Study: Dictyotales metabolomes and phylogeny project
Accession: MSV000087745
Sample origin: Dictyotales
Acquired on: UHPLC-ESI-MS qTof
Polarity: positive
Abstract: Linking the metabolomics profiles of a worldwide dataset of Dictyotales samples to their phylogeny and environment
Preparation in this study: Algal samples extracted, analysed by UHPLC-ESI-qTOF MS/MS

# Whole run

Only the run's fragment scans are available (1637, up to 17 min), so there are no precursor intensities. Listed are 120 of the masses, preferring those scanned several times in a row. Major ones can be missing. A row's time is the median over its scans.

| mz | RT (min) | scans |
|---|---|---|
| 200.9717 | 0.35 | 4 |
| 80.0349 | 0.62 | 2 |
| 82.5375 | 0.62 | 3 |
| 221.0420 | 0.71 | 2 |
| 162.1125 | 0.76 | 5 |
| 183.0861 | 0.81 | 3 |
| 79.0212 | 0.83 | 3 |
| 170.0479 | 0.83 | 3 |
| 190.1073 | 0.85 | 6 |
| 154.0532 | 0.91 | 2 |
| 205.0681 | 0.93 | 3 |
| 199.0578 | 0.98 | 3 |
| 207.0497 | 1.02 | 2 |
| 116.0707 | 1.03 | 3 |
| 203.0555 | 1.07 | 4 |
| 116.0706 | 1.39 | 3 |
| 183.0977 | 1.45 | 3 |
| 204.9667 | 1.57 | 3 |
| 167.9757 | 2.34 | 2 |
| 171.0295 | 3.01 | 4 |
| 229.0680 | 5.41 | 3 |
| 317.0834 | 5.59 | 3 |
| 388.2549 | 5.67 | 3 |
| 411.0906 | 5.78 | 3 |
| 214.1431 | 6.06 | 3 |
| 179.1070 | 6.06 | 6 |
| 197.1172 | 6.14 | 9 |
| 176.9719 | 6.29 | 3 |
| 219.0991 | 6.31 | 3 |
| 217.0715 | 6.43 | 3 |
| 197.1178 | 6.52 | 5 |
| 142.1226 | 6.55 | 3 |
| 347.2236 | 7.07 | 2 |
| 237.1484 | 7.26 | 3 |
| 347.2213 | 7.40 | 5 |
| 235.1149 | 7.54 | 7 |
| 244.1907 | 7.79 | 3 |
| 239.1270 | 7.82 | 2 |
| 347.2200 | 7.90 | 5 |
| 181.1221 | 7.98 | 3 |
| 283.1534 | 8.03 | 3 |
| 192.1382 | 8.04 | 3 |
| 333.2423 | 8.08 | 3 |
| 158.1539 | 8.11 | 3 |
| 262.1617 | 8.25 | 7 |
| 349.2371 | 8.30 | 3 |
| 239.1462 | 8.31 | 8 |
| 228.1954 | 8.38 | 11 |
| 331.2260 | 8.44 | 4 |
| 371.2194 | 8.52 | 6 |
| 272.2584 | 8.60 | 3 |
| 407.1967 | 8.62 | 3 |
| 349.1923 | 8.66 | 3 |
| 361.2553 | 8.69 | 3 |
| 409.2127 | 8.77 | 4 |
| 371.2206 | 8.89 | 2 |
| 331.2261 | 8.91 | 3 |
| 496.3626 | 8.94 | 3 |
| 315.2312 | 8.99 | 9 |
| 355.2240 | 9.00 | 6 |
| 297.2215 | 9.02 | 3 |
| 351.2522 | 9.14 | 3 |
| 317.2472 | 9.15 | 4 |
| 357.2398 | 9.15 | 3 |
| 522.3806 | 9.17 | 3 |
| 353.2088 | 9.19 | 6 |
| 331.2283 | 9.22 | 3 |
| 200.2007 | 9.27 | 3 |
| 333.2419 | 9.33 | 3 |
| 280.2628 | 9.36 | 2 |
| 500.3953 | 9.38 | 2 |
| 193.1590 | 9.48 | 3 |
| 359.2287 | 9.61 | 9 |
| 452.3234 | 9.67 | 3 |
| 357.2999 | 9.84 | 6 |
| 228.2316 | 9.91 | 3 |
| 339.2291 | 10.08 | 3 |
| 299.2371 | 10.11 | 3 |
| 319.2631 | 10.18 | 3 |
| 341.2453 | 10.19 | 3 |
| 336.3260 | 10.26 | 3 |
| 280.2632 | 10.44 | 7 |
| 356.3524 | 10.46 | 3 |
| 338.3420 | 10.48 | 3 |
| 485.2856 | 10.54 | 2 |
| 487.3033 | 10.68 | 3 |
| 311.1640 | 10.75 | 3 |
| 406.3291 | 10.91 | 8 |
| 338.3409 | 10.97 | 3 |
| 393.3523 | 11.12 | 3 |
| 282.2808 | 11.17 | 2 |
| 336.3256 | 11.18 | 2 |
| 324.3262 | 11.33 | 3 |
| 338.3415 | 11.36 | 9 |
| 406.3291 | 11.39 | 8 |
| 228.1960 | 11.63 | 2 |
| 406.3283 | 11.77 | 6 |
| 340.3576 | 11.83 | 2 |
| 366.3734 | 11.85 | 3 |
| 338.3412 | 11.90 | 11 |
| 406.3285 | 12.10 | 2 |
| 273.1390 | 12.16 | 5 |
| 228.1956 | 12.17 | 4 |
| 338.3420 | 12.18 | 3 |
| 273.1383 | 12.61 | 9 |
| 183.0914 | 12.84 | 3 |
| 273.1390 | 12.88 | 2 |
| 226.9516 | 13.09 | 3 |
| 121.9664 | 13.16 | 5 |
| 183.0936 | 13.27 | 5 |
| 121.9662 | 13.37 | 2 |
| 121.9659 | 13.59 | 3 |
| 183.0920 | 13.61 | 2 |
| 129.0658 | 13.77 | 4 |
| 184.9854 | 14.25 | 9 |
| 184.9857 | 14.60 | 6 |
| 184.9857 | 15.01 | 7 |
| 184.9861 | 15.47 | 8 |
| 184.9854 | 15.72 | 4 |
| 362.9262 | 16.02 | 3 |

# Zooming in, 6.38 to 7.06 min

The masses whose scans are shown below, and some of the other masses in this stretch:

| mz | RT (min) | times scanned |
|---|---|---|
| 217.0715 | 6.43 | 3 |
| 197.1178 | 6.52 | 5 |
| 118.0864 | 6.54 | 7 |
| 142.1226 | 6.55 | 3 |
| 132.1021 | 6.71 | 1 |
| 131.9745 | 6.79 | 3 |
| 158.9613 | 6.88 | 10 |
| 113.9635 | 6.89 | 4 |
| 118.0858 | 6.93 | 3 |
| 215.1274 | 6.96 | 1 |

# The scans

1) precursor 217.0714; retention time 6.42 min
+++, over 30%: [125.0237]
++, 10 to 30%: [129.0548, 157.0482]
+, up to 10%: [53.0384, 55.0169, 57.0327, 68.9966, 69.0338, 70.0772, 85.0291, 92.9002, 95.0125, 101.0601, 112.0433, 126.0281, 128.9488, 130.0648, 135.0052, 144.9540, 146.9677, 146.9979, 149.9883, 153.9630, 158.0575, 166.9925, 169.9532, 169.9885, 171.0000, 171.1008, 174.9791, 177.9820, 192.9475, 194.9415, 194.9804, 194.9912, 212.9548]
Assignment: Ion formula probably C9H13O6+. A better scan would help confirm this.
Annotated peaks:
95.0125 C5H3O2+
101.0601 C5H9O2+
125.0237 C6H5O3+ (C3H8O3 lost)
129.0548 C6H9O3+ (C3H4O3 lost)

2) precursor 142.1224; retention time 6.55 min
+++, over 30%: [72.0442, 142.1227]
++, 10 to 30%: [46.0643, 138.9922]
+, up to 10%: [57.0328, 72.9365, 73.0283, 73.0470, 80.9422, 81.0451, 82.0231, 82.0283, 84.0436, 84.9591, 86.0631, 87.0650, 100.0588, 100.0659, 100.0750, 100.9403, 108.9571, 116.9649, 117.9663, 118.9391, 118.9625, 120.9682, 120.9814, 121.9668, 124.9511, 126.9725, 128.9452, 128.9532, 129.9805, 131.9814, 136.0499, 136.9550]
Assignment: Composition C8H16NO+; not identified further.
Annotated peaks:
46.0643 C2H8N+ (C6H8O lost)
72.0442 C3H6NO+ (C5H10 lost)
142.1227 C8H16NO+ (precursor)

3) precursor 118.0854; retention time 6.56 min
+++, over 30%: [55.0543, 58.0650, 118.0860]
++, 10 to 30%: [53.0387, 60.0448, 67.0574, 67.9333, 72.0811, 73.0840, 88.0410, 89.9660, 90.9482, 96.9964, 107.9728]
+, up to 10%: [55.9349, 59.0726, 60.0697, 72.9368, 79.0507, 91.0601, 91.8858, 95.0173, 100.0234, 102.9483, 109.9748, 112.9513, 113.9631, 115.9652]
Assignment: Ion formula probably C5H12NO2+. Class: Carboxylic acids and derivatives.
Annotated peaks:
53.0387 C4H5+
55.0543 C4H7+ (CH5NO2 lost)
58.0650 C3H8N+ (C2H4O2 lost)
60.0448 C2H6NO+ (C3H6O lost)
72.0811 C4H10N+ (CH2O2 lost)
118.0860 C5H12NO2+ (precursor)

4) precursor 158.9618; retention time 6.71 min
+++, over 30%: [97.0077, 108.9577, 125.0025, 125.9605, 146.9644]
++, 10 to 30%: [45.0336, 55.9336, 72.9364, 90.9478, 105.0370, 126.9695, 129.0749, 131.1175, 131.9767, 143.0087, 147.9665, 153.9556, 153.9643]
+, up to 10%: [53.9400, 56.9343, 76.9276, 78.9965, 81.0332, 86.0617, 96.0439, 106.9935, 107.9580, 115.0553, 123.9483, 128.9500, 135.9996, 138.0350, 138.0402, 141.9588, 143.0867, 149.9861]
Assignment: Reads as salt cluster ion.

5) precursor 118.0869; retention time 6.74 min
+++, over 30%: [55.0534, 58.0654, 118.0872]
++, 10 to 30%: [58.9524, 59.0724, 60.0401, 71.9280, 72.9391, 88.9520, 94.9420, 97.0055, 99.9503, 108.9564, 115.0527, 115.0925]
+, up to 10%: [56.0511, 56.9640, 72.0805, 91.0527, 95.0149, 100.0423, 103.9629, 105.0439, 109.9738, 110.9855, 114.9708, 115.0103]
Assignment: Neutral losses: C2H4O2 to 58.0654. Fragments with one fitting formula: 72.0805 C4H10N+, 58.0654 C3H8N+, 55.0534 C4H7+. No formula scored well. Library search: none.

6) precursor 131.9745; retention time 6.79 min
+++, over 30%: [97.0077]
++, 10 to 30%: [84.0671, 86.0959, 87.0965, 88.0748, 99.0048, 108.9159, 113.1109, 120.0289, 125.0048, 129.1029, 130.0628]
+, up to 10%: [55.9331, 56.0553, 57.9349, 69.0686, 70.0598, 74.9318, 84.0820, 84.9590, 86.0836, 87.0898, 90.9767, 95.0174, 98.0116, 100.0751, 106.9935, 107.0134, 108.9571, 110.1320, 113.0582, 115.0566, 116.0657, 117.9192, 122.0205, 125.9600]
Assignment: No formula scored well. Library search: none.

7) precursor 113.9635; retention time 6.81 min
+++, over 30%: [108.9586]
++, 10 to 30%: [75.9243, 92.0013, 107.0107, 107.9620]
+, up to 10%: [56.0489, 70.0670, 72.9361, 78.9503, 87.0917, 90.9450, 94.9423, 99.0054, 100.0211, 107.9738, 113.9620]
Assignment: Reads as inorganic or metal-containing ion. A better scan would help confirm this.

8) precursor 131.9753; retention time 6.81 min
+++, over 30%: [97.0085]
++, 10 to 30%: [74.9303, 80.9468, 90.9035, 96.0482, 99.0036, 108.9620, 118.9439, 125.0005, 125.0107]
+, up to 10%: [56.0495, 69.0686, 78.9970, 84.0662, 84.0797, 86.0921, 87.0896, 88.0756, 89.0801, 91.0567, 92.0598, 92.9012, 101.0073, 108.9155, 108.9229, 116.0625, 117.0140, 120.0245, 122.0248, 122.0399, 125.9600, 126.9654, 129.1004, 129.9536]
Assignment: No formula scored well. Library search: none.

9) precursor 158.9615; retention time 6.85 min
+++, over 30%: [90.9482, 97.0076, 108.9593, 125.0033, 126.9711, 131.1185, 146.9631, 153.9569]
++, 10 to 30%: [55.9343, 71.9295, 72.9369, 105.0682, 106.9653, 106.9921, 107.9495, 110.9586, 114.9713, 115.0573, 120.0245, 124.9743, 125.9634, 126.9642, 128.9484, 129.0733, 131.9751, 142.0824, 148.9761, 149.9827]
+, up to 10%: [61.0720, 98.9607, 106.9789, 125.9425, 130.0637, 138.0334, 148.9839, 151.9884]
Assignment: Reads as salt cluster ion.

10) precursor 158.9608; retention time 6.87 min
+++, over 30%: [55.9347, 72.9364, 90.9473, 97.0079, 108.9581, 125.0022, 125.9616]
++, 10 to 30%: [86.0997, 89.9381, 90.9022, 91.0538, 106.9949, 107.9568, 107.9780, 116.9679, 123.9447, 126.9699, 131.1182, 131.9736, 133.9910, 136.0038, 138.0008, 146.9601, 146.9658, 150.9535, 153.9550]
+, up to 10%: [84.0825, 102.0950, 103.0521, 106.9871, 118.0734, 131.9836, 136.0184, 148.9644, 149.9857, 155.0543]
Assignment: Reads as inorganic or metal-containing ion.

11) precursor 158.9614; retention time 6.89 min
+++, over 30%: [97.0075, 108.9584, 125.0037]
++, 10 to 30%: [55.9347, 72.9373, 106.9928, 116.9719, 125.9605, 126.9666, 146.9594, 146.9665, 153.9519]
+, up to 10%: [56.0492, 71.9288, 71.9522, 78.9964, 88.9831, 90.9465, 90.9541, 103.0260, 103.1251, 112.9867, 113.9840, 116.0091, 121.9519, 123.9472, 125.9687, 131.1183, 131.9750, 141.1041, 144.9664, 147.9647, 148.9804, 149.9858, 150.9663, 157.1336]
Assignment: Reads as salt cluster ion.

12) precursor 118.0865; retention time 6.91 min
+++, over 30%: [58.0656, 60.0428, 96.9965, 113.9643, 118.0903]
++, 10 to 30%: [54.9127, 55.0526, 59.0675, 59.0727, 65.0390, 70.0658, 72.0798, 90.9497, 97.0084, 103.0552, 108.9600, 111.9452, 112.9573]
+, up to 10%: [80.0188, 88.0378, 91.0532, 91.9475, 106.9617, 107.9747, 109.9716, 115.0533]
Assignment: Neutral losses: C2H4O2 to 58.0656. Fragments with one fitting formula: 72.0798 C4H10N+, 70.0658 C4H8N+, 58.0656 C3H8N+. No formula scored well. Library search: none.

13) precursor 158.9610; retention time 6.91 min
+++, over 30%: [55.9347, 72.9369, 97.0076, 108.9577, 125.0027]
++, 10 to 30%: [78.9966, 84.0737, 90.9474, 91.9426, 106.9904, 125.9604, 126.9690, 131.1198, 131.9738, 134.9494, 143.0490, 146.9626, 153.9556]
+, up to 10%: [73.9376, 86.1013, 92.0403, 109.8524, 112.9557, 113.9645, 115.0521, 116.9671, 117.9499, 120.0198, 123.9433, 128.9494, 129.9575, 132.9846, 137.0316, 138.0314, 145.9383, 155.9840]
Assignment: Reads as inorganic or metal-containing ion.

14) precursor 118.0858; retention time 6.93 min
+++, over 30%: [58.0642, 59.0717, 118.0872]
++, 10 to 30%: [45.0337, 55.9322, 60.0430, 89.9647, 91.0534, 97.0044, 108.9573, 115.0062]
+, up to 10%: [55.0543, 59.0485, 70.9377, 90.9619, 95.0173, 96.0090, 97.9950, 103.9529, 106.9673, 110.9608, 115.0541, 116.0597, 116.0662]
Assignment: Composition C5H12NO2+; not identified further.

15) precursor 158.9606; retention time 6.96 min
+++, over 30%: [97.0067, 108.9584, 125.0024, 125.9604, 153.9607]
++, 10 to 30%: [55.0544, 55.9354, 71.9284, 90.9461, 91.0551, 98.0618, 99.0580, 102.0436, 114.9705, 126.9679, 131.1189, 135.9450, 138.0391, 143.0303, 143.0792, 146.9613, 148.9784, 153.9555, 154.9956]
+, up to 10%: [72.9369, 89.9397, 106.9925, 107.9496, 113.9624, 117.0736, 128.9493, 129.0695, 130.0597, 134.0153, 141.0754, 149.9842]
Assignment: Reads as inorganic or metal-containing ion.

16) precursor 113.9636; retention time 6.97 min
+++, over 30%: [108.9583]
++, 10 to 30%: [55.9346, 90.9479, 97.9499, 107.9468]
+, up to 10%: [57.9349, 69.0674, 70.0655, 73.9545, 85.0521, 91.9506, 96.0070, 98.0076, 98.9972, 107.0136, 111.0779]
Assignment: Reads as inorganic or metal-containing ion.

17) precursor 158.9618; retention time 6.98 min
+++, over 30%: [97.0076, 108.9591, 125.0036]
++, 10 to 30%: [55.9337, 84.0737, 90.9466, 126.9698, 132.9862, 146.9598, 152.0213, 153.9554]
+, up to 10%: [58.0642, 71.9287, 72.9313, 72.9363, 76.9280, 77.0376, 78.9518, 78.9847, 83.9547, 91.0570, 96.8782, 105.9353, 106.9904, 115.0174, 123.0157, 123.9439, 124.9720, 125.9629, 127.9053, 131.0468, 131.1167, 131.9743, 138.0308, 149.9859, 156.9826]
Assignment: Reads as salt cluster ion.

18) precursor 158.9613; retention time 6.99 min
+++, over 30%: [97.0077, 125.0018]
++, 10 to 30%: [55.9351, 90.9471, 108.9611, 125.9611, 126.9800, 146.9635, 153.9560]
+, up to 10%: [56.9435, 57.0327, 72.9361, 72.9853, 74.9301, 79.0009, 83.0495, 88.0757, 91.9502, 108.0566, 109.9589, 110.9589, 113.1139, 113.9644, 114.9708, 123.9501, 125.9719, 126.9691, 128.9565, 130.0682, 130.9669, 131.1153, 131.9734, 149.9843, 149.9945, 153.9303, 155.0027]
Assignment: Reads as salt cluster ion.

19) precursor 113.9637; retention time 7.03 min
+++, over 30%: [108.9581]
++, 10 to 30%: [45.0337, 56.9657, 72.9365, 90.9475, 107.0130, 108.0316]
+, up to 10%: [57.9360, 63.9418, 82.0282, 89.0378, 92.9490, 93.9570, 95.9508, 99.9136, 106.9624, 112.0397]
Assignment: Reads as inorganic or metal-containing ion.

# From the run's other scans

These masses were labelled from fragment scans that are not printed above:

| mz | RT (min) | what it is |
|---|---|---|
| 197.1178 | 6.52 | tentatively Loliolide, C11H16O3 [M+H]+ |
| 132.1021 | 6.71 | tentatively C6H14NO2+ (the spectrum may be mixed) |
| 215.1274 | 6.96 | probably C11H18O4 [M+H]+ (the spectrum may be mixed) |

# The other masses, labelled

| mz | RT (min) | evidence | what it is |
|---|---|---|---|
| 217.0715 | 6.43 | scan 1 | tentatively C9H13O6+ |
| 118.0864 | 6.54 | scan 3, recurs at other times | tentatively C5H12NO2+ (perhaps background, or a peak's tail) |
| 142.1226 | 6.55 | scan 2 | C8H16NO+ |
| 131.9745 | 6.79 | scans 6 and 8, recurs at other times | no label (perhaps background, or a peak's tail) |
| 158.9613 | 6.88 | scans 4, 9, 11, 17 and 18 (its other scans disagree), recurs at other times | probably a salt cluster ion (perhaps background, or a peak's tail) |
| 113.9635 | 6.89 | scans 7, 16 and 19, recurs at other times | probably an inorganic or metal-containing ion (perhaps background, or a peak's tail) |
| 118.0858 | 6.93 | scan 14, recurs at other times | probably C5H12NO2+ (perhaps background, or a peak's tail) |